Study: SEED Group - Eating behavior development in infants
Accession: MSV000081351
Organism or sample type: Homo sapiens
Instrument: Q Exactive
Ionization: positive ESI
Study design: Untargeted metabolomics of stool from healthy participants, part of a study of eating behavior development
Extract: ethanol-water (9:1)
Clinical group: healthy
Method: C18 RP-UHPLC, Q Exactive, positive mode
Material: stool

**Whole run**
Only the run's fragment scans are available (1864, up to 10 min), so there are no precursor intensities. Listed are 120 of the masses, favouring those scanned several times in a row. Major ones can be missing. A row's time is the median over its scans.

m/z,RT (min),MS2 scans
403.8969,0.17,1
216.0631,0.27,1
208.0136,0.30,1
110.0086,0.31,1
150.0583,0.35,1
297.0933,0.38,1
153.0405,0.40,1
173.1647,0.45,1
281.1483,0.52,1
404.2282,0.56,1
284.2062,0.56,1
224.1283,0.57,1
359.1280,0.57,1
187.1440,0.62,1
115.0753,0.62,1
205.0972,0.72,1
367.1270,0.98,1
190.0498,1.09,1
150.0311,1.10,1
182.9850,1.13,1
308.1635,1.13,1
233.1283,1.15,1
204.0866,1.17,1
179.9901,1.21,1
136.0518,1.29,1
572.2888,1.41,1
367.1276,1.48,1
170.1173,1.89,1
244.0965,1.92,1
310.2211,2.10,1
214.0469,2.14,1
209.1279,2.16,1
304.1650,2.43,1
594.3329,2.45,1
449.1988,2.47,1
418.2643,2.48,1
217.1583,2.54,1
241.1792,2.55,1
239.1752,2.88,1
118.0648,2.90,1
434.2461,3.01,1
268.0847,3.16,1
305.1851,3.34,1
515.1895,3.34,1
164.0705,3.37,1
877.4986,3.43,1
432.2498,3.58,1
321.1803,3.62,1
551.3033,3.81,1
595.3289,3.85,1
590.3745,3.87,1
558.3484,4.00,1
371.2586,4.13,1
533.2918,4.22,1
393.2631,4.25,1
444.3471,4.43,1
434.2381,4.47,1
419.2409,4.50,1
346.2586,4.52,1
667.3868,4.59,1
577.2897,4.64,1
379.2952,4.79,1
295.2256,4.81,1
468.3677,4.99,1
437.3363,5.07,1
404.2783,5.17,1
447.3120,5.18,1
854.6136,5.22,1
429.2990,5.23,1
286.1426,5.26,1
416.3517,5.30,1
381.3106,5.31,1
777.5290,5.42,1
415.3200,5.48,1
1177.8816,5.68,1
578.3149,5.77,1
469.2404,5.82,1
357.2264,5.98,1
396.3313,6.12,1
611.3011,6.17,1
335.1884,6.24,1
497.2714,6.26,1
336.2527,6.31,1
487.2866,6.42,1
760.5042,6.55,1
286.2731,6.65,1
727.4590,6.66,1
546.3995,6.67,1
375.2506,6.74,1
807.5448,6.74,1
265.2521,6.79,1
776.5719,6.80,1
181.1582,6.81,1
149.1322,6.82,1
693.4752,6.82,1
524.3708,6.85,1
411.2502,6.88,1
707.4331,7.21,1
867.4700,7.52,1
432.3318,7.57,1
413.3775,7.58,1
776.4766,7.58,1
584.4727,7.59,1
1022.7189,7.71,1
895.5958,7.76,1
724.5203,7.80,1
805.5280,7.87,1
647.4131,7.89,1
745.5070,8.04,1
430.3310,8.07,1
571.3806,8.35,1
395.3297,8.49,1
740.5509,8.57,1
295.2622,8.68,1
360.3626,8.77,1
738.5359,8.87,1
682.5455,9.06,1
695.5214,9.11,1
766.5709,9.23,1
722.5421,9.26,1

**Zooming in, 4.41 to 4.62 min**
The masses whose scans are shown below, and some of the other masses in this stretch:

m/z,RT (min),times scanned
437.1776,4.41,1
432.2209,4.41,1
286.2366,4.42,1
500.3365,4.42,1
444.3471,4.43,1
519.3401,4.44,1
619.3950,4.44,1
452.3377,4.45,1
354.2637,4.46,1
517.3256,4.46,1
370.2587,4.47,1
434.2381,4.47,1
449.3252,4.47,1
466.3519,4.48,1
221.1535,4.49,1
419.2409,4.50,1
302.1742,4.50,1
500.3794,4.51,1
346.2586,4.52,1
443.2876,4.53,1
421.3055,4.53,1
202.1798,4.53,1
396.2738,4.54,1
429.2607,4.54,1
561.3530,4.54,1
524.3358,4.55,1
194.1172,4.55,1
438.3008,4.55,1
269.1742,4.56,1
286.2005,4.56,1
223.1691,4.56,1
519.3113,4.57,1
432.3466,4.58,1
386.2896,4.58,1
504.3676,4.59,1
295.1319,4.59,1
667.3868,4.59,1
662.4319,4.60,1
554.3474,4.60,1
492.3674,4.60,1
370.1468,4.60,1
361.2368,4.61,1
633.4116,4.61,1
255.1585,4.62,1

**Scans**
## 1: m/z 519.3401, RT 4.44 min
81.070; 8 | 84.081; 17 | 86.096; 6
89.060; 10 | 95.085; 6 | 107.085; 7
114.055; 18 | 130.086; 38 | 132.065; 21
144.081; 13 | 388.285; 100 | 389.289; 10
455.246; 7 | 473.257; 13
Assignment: Ion formula probably C29H47N2O6+. A better scan would help confirm this.
Fragment ions:
- m/z 81.070 C6H9+
- m/z 84.081 C5H10N+
- m/z 86.096 C5H12N+
- m/z 95.085 C7H11+
- m/z 107.085 C8H11+
- m/z 114.055 C5H8NO2+
- m/z 130.086 C6H12NO2+
- m/z 132.065 C5H10NO3+
- m/z 144.081 C10H10N+
- m/z 388.285 C24H38NO3+

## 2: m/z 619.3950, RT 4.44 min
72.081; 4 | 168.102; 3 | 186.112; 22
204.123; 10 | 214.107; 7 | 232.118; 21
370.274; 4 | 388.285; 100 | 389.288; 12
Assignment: Ion formula probably C34H55N2O8+. This ion alone may not settle the call.
Fragment ions:
- m/z 72.081 C4H10N+
- m/z 186.112 C9H16NO3+
- m/z 204.123 C9H18NO4+
- m/z 214.107 C10H16NO4+
- m/z 232.118 C10H18NO5+
- m/z 388.285 C24H38NO3+

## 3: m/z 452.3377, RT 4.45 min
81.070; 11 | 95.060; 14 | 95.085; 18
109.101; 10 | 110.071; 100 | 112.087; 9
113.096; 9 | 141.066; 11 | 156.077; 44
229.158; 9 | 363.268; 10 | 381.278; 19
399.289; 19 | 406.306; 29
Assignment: Ion formula probably C26H46NO5+. A better scan would help confirm this.

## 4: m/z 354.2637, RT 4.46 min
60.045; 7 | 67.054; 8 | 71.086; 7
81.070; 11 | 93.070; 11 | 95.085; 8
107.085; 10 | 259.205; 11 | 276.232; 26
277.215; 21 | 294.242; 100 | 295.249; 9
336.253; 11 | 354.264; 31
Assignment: The ion is C20H36NO4+.
Fragment ions:
- m/z 60.045 C2H6NO+
- m/z 67.054 C5H7+
- m/z 71.086 C5H11+
- m/z 81.070 C6H9+
- m/z 93.070 C7H9+
- m/z 95.085 C7H11+
- m/z 107.085 C8H11+
- m/z 259.205 C18H27O+
- m/z 276.232 C18H30NO+ (C2H6O3 lost)
- m/z 294.242 C18H32NO2+ (C2H4O2 lost)
- m/z 336.253 C20H34NO3+ (H2O lost)
- m/z 354.264 C20H36NO4+ precursor

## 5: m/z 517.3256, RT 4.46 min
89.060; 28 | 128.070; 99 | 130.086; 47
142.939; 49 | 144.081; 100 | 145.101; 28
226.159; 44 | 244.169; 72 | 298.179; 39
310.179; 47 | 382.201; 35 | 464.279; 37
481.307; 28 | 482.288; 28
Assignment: Ion formula probably C29H45N2O6+. A better scan would help confirm this.
Fragment ions:
- m/z 128.070 C6H10NO2+
- m/z 130.086 C6H12NO2+
- m/z 144.081 C10H10N+
- m/z 145.101 C11H13+
- m/z 226.159 C16H20N+
- m/z 244.169 C16H22NO+
- m/z 298.179 C19H24NO2+
- m/z 310.179 C20H24NO2+
- m/z 464.279 C29H38NO4+ (2 H2O + NH3 lost)
- m/z 481.307 C29H41N2O4+ (2 H2O lost)
- m/z 482.288 C29H40NO5+ (H2O + NH3 lost)

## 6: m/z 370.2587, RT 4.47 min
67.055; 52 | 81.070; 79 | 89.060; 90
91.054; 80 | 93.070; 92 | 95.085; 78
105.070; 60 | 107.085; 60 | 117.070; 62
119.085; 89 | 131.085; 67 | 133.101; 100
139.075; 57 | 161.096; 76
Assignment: The ion is C20H36NO5+.
Fragment ions:
- m/z 67.055 C5H7+
- m/z 81.070 C6H9+
- m/z 91.054 C7H7+
- m/z 93.070 C7H9+
- m/z 95.085 C7H11+
- m/z 105.070 C8H9+
- m/z 107.085 C8H11+
- m/z 117.070 C9H9+
- m/z 119.085 C9H11+
- m/z 131.085 C10H11+
- m/z 133.101 C10H13+
- m/z 139.075 C8H11O2+
- m/z 161.096 C11H13O+

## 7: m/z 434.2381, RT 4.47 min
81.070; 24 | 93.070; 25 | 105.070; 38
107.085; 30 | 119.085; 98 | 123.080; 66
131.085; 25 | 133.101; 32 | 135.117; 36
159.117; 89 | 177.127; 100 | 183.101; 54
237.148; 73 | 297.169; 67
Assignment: Ion C20H36NO9+, likely [M+NH4]+ of C20H32O9; structure open.
Fragment ions:
- m/z 81.070 C6H9+
- m/z 93.070 C7H9+
- m/z 105.070 C8H9+
- m/z 107.085 C8H11+
- m/z 119.085 C9H11+
- m/z 123.080 C8H11O+
- m/z 131.085 C10H11+
- m/z 133.101 C10H13+
- m/z 135.117 C10H15+
- m/z 159.117 C12H15+
- m/z 177.127 C12H17O+
- m/z 183.101 C10H15O3+
- m/z 237.148 C14H21O3+
- m/z 297.169 C16H25O5+

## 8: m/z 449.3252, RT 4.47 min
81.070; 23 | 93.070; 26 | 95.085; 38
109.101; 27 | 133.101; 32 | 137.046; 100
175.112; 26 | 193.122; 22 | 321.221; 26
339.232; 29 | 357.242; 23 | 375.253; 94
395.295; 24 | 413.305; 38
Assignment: Ion formula probably C27H45O5+.
Chance of each structure for C27H44O5 [M+H]+:
- 2-Deoxyecdysone, CC(C(O)CCC(C)(C)O)C1CCC2(O)C3=CC(=O)C4CC(O)CCC4(C)C3CCC12C (18%)
- 22-Deoxyecdysone, CC(CCCC(C)(C)O)C1CCC2(O)C3=CC(=O)C4CC(O)C(O)CC4(C)C3CCC12C (4%)
- Digitogenin, CC1CCC2(OC1)OC1C(O)C3C4CCC5CC(O)C(O)CC5(C)C4CCC3(C)C1C2C (3%)
- not listed (75%)
Fragment ions:
- m/z 81.070 C6H9+
- m/z 93.070 C7H9+
- m/z 95.085 C7H11+
- m/z 109.101 C8H13+
- m/z 133.101 C10H13+
- m/z 175.112 C12H15O+
- m/z 193.122 C12H17O2+
- m/z 375.253 C23H35O4+ (C4H10O lost)
- m/z 395.295 C27H39O2+ (3 H2O lost)
- m/z 413.305 C27H41O3+ (2 H2O lost)

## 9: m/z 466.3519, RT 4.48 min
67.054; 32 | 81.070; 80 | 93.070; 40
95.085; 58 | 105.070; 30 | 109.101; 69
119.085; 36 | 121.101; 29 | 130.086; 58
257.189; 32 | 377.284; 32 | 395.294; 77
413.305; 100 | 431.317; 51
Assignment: The ion is C27H48NO5+. Likely class: Steroids and steroid derivatives.
Fragment ions:
- m/z 67.054 C5H7+
- m/z 81.070 C6H9+
- m/z 93.070 C7H9+
- m/z 95.085 C7H11+
- m/z 105.070 C8H9+
- m/z 109.101 C8H13+
- m/z 119.085 C9H11+
- m/z 121.101 C9H13+
- m/z 377.284 C27H37O+
- m/z 395.294 C27H39O2+
- m/z 413.305 C27H41O3+ (2 H2O + NH3 lost)
- m/z 431.317 C27H43O4+ (H2O + NH3 lost)

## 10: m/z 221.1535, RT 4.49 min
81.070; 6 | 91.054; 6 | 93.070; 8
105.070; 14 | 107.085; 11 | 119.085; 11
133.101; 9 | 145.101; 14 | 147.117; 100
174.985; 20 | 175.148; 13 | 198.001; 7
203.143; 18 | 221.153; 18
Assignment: The ion is C14H21O2+.
Fragment ions:
- m/z 81.070 C6H9+
- m/z 91.054 C7H7+
- m/z 93.070 C7H9+
- m/z 105.070 C8H9+
- m/z 107.085 C8H11+
- m/z 119.085 C9H11+
- m/z 133.101 C10H13+ (C4H8O2 lost)
- m/z 145.101 C11H13+ (C3H8O2 lost)
- m/z 147.117 C11H15+ (C3H6O2 lost)
- m/z 175.148 C13H19+ (CH2O2 lost)
- m/z 203.143 C14H19O+ (H2O lost)
- m/z 221.153 C14H21O2+ precursor

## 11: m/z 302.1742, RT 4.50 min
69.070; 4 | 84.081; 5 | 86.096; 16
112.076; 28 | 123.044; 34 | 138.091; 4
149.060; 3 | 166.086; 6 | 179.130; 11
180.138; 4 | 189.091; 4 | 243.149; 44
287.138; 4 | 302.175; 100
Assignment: Ion C18H24NO3+, likely [M+H]+ of C18H23NO3; structure open.
Chance of each structure for C18H23NO3 [M+H]+:
- O=C(C=CC=CCCc1ccc(O)c(O)c1)N1CCCCC1 (in silico) (17%)
- not listed (83%)
Fragment ions:
- m/z 69.070 C5H9+
- m/z 84.081 C5H10N+
- m/z 86.096 C5H12N+
- m/z 112.076 C6H10NO+
- m/z 123.044 C7H7O2+
- m/z 138.091 C8H12NO+
- m/z 149.060 C9H9O2+
- m/z 166.086 C9H12NO2+
- m/z 179.130 C11H17NO+•
- m/z 180.138 C11H18NO+
- m/z 189.091 C12H13O2+
- m/z 302.175 C18H24NO3+ precursor

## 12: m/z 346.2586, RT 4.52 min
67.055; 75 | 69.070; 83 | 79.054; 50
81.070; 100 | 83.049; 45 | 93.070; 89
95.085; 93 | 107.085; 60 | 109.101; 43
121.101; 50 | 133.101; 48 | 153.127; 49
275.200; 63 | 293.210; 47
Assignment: The ion is C18H36NO5+.
Fragment ions:
- m/z 67.055 C5H7+
- m/z 69.070 C5H9+
- m/z 79.054 C6H7+
- m/z 81.070 C6H9+
- m/z 83.049 C5H7O+
- m/z 93.070 C7H9+
- m/z 95.085 C7H11+
- m/z 107.085 C8H11+
- m/z 109.101 C8H13+
- m/z 121.101 C9H13+
- m/z 133.101 C10H13+
- m/z 153.127 C10H17O+
- m/z 275.200 C18H27O2+
- m/z 293.210 C18H29O3+ (2 H2O + NH3 lost)

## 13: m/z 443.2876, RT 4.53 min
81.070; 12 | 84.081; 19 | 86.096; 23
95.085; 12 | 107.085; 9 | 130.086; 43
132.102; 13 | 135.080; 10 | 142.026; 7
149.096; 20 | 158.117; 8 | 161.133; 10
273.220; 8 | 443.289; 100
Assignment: Tentative formulas, best first: C26H39N2O4+ 0.10. By mass alone: 161.133 C12H17+, 158.117 C8H16NO2+, 149.096 C10H13O+, 135.080 C9H11O+, 132.102 C6H14NO2+, 130.086 C6H12NO2+, 107.085 C8H11+, 95.085 C7H11+, 86.096 C5H12N+, 84.081 C5H10N+, 81.070 C6H9+. Often a marker: 86.096 (leucine or isoleucine immonium), 84.081 (lysine or pipecolate immonium); isomers are possible.

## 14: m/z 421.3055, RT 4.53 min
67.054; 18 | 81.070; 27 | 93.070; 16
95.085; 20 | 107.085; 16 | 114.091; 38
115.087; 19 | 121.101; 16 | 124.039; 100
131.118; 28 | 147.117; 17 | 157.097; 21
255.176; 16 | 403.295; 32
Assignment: Losses from the precursor: H2O to 403.295. By mass alone: 157.097 C7H13N2O2+, 147.117 C11H15+, 124.039 C6H6NO2+, 121.101 C9H13+, 115.087 C5H11N2O+, 114.091 C6H12NO+, 107.085 C8H11+, 95.085 C7H11+, 93.070 C7H9+, 81.070 C6H9+, 67.054 C5H7+.

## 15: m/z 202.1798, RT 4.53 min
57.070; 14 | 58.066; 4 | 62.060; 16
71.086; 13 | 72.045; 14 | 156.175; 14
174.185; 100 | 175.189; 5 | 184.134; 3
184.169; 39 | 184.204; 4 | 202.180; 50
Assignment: Ion C11H24NO2+, likely [M+H]+ of C11H23NO2; structure open.
Chance of each structure for C11H23NO2 [M+H]+:
- CCCCCCCCN(C=O)CCO (in silico) (19%)
- not listed (81%)
Fragment ions:
- m/z 57.070 C4H9+
- m/z 62.060 C2H8NO+
- m/z 71.086 C5H11+
- m/z 72.045 C3H6NO+
- m/z 156.175 C10H22N+ (CH2O2 lost)
- m/z 174.185 C10H24NO+ (CO lost)
- m/z 184.169 C11H22NO+ (H2O lost)
- m/z 202.180 C11H24NO2+ precursor

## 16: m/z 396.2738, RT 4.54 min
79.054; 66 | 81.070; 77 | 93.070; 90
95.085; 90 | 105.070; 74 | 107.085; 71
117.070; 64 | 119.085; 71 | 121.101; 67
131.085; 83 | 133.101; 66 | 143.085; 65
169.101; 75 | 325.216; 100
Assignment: The ion is C22H38NO5+.
Fragment ions:
- m/z 79.054 C6H7+
- m/z 81.070 C6H9+
- m/z 93.070 C7H9+
- m/z 95.085 C7H11+
- m/z 105.070 C8H9+
- m/z 107.085 C8H11+
- m/z 117.070 C9H9+
- m/z 119.085 C9H11+
- m/z 121.101 C9H13+
- m/z 131.085 C10H11+
- m/z 133.101 C10H13+
- m/z 143.085 C11H11+
- m/z 169.101 C13H13+
- m/z 325.216 C22H29O2+

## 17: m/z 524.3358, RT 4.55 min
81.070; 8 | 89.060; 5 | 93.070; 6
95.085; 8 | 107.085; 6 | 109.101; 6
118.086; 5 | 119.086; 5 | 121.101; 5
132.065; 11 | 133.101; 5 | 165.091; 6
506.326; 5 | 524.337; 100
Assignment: Precursor ion composition C32H46NO5+; no structure assigned.
Fragment ions:
- m/z 81.070 C6H9+
- m/z 93.070 C7H9+
- m/z 95.085 C7H11+
- m/z 107.085 C8H11+
- m/z 109.101 C8H13+
- m/z 118.086 C5H12NO2+
- m/z 119.086 C9H11+
- m/z 121.101 C9H13+
- m/z 132.065 C5H10NO3+
- m/z 133.101 C10H13+
- m/z 165.091 C10H13O2+
- m/z 506.326 C32H44NO4+ (H2O lost)
- m/z 524.337 C32H46NO5+ precursor

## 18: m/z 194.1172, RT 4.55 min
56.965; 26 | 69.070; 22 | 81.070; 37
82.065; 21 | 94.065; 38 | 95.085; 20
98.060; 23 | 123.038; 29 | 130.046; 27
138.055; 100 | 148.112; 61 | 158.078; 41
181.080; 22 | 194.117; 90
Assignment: Ion C11H16NO2+, likely [M+H]+ of C11H15NO2; structure open.
Chance of each structure for C11H15NO2 [M+H]+:
- 4-(Butylamino)benzoic acid, CCCCNc1ccc(C(=O)O)cc1 (10%)
- CC1CCC2=C(CC1)C(=O)N(C)C2=O (6%)
- 3-(4-methylcyclohexylidene)pyrrolidine-2,5-dione, CC1CCC(=C2CC(=O)NC2=O)CC1 (5%)
- not listed (79%)
Fragment ions:
- m/z 69.070 C5H9+
- m/z 81.070 C6H9+
- m/z 82.065 C5H8N+
- m/z 94.065 C6H8N+
- m/z 95.085 C7H11+ (C4H5NO2 lost)
- m/z 98.060 C5H8NO+ (C6H8O lost)
- m/z 138.055 C7H8NO2+ (C4H8 lost)
- m/z 148.112 C10H14N+ (CH2O2 lost)
- m/z 194.117 C11H16NO2+ precursor

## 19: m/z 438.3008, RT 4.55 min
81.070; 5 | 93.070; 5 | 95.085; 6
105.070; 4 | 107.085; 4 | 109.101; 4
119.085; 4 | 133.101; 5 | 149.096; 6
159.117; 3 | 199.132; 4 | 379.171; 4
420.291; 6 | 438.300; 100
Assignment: Ion formula probably C28H40NO3+.
Fragment ions:
- m/z 81.070 C6H9+
- m/z 93.070 C7H9+
- m/z 95.085 C7H11+
- m/z 105.070 C8H9+
- m/z 107.085 C8H11+
- m/z 109.101 C8H13+
- m/z 119.085 C9H11+
- m/z 133.101 C10H13+
- m/z 149.096 C10H13O+
- m/z 159.117 C12H15+
- m/z 199.132 C11H19O3+
- m/z 420.291 C28H38NO2+ (H2O lost)
- m/z 438.300 C28H40NO3+ precursor

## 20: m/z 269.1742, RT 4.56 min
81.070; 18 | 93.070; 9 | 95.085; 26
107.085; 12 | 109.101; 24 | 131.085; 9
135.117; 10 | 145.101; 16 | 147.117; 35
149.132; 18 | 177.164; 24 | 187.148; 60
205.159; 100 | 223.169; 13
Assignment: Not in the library, but it fragments like Nephrosteranic acid (CCCCCCCCCCCC1OC(=O)C(C)C1C(=O)O) offset by -30.0470 = -C2H6. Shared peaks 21, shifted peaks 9. That gives C15H24O4 ([M+H]+). The formula is firmer than the structure.
Fragment ions:
- m/z 81.070 C6H9+
- m/z 93.070 C7H9+
- m/z 95.085 C7H11+
- m/z 107.085 C8H11+
- m/z 109.101 C8H13+
- m/z 131.085 C10H11+
- m/z 135.117 C10H15+
- m/z 145.101 C11H13+
- m/z 147.117 C11H15+
- m/z 149.132 C11H17+
- m/z 177.164 C13H21+ (C2H4O4 lost)
- m/z 187.148 C14H19+
- m/z 205.159 C14H21O+ (CH2O2 + H2O lost)

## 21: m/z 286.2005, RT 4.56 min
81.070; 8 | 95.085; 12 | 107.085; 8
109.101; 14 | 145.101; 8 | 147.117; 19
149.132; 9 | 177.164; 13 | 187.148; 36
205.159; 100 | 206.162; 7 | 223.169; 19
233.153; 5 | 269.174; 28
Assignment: Elutes with scan 20, and together they fit one molecule, C15H24O4, as [M+H]+ there and [M+NH4]+ here. The ion is then C15H28NO4+.
Fragment ions:
- m/z 81.070 C6H9+
- m/z 95.085 C7H11+
- m/z 107.085 C8H11+
- m/z 109.101 C8H13+
- m/z 145.101 C11H13+
- m/z 147.117 C11H15+
- m/z 149.132 C11H17+
- m/z 177.164 C13H21+
- m/z 187.148 C14H19+
- m/z 205.159 C14H21O+
- m/z 223.169 C14H23O2+ (CH5NO2 lost)
- m/z 233.153 C15H21O2+ (2 H2O + NH3 lost)
- m/z 269.174 C15H25O4+ (NH3 lost)

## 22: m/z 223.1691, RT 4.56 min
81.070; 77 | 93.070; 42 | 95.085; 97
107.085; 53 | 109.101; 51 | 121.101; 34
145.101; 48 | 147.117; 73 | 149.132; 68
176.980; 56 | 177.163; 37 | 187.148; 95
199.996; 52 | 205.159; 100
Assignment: The ion is C14H23O2+.
Fragment ions:
- m/z 81.070 C6H9+
- m/z 93.070 C7H9+
- m/z 95.085 C7H11+
- m/z 107.085 C8H11+
- m/z 109.101 C8H13+
- m/z 121.101 C9H13+
- m/z 145.101 C11H13+
- m/z 147.117 C11H15+ (C3H8O2 lost)
- m/z 149.132 C11H17+ (C3H6O2 lost)
- m/z 177.163 C13H21+ (CH2O2 lost)
- m/z 187.148 C14H19+ (2 H2O lost)
- m/z 205.159 C14H21O+ (H2O lost)

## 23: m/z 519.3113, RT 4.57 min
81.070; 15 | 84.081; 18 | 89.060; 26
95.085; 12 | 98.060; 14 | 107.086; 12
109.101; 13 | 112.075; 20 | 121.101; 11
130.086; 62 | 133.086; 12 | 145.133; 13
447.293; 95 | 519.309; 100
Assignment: By mass alone: 145.133 C7H17N2O+, 121.101 C9H13+, 109.101 C8H13+, 107.086 C8H11+, 98.060 C5H8NO+, 95.085 C7H11+, 89.060 C4H9O2+, 84.081 C5H10N+, 81.070 C6H9+. Often a marker: 89.060 (polyethylene glycol unit), 84.081 (lysine or pipecolate immonium); isomers are possible.

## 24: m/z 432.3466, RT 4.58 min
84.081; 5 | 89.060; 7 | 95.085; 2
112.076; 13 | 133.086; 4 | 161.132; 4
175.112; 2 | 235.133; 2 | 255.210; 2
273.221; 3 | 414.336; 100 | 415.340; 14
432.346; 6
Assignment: Tentatively CC1CNC2C(C)C3C(CC4C5CCC6CC(O)CCC6(C)C5CCC43C)OC2(O)C1 or a related isomer (C27H45NO3, [M+H]+).
Chance of each structure for C27H45NO3 [M+H]+:
- CC1CNC2C(C)C3C(CC4C5CCC6CC(O)CCC6(C)C5CCC43C)OC2(O)C1 (35%)
- CC1CNC2(CC1O)OC1CC3C4CCC5CC(O)CCC5(C)C4CCC3(C)C1C2C (6%)
- Peimine, CC1CCC2N(C1)CC1C3CC4C(CC(O)C5CC(O)CCC54C)C3CCC1C2(C)O (3%)
- not listed (56%)
Fragment ions:
- m/z 84.081 C5H10N+
- m/z 112.076 C6H10NO+
- m/z 414.336 C27H44NO2+ (H2O lost)
- m/z 432.346 C27H46NO3+ precursor

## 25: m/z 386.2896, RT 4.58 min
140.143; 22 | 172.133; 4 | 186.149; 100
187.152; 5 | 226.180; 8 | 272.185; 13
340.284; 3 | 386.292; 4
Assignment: Ion formula probably C21H40NO5+. Likely class: Carboxylic acids and derivatives.
Fragment ions:
- m/z 140.143 C9H18N+
- m/z 172.133 C9H18NO2+
- m/z 186.149 C10H20NO2+
- m/z 226.180 C13H24NO2+
- m/z 272.185 C14H26NO4+
- m/z 386.292 C21H40NO5+ precursor

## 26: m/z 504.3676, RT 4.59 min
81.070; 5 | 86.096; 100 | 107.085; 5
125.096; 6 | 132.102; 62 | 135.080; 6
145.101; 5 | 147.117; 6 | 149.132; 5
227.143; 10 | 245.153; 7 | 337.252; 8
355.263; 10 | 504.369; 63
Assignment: The ion is C30H50NO5+.
Fragment ions:
- m/z 81.070 C6H9+
- m/z 86.096 C5H12N+
- m/z 107.085 C8H11+
- m/z 125.096 C8H13O+
- m/z 132.102 C6H14NO2+
- m/z 135.080 C9H11O+
- m/z 145.101 C11H13+
- m/z 147.117 C11H15+
- m/z 149.132 C11H17+
- m/z 227.143 C16H19O+
- m/z 245.153 C16H21O2+
- m/z 355.263 C24H35O2+
- m/z 504.369 C30H50NO5+ precursor

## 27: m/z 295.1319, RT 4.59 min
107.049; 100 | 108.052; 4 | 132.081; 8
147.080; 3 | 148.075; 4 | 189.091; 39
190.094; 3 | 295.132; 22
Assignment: Ion C19H19O3+, likely [M+H]+ of C19H18O3; structure open.
Chance of each structure:
- 1,7-bis(4-hydroxyphenyl)hepta-4E-6E-dien-3-one, O=C(C=CC=Cc1ccc(O)cc1)CCc1ccc(O)cc1 as [M+H]+ (46%)
- Tetrahydrobisdemethoxydiferuloylmethane, O=C(CCc1ccc(O)cc1)CC(=O)CCc1ccc(O)cc1 as [M+H-H2O]+ (7%)
- 7-(4-hydroxyphenyl)-1-phenylhept-1-ene-3,5-dione, O=C(C=Cc1ccccc1)CC(=O)CCc1ccc(O)cc1 as [M+H]+ (3%)
- not listed (44%)
Fragment ions:
- m/z 107.049 C7H7O+
- m/z 189.091 C12H13O2+
- m/z 295.132 C19H19O3+ precursor

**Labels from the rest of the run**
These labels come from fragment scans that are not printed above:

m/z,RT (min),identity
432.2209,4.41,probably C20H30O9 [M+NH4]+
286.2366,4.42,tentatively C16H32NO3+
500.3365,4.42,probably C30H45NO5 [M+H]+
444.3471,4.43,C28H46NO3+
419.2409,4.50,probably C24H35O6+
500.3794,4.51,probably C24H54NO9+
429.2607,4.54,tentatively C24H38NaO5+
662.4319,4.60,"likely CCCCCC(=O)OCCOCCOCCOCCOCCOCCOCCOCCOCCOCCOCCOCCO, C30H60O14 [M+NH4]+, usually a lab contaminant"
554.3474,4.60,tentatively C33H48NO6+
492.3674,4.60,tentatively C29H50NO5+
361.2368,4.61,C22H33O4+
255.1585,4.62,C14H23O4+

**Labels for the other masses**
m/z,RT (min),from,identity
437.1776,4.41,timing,probably [M+Na]+ of the molecule that gives 432.2209 (C20H30O9)
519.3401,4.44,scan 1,tentatively C29H47N2O6+
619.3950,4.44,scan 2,tentatively C34H55N2O8+
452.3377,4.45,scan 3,tentatively C26H46NO5+
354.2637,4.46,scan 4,C20H36NO4+
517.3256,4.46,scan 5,tentatively C29H45N2O6+
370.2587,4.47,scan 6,C20H36NO5+
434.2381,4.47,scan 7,probably C20H32O9 [M+NH4]+
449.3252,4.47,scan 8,tentatively C27H45O5+
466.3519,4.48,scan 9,C27H48NO5+
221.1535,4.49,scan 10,C14H21O2+
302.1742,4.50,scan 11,probably C18H23NO3 [M+H]+
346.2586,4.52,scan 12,C18H36NO5+
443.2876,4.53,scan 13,unassigned
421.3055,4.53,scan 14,unassigned
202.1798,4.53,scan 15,probably C11H23NO2 [M+H]+
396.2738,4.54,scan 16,C22H38NO5+
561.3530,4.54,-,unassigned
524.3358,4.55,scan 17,C32H46NO5+
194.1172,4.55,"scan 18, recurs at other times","probably C11H15NO2 [M+H]+ (perhaps background, or a peak's tail)"
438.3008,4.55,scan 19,tentatively C28H40NO3+
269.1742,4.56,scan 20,probably C15H24O4 [M+H]+
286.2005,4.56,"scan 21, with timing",probably [M+NH4]+ of the molecule that gives 269.1742 (C15H24O4)
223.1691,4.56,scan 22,C14H23O2+
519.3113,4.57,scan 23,unassigned
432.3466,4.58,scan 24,"tentatively CC1CNC2C(C)C3C(CC4C5CCC6CC(O)CCC6(C)C5CCC43C)OC2(O)C1 or an isomer, C27H45NO3 [M+H]+"
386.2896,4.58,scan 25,tentatively C21H40NO5+
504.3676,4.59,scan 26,C30H50NO5+
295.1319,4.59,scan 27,probably C19H18O3 [M+H]+
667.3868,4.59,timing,"probably [M+Na]+ of the molecule that gives 662.4319 (C30H60O14), usually a lab contaminant"
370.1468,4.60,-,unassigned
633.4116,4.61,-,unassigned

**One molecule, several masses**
- At 4.41 min, 2 masses probably come from one molecule, C20H30O9: 432.2209 [M+NH4]+ and 437.1776 [M+Na]+.
- At 4.56 min, 2 masses probably come from one molecule, C15H24O4: 269.1742 [M+H]+ and 286.2005 [M+NH4]+.
- At 4.60 min, 2 masses probably come from one molecule, likely CCCCCC(=O)OCCOCCOCCOCCOCCOCCOCCOCCOCCOCCOCCOCCO (C30H60O14), usually a lab contaminant: 662.4319 [M+NH4]+ and 667.3868 [M+Na]+.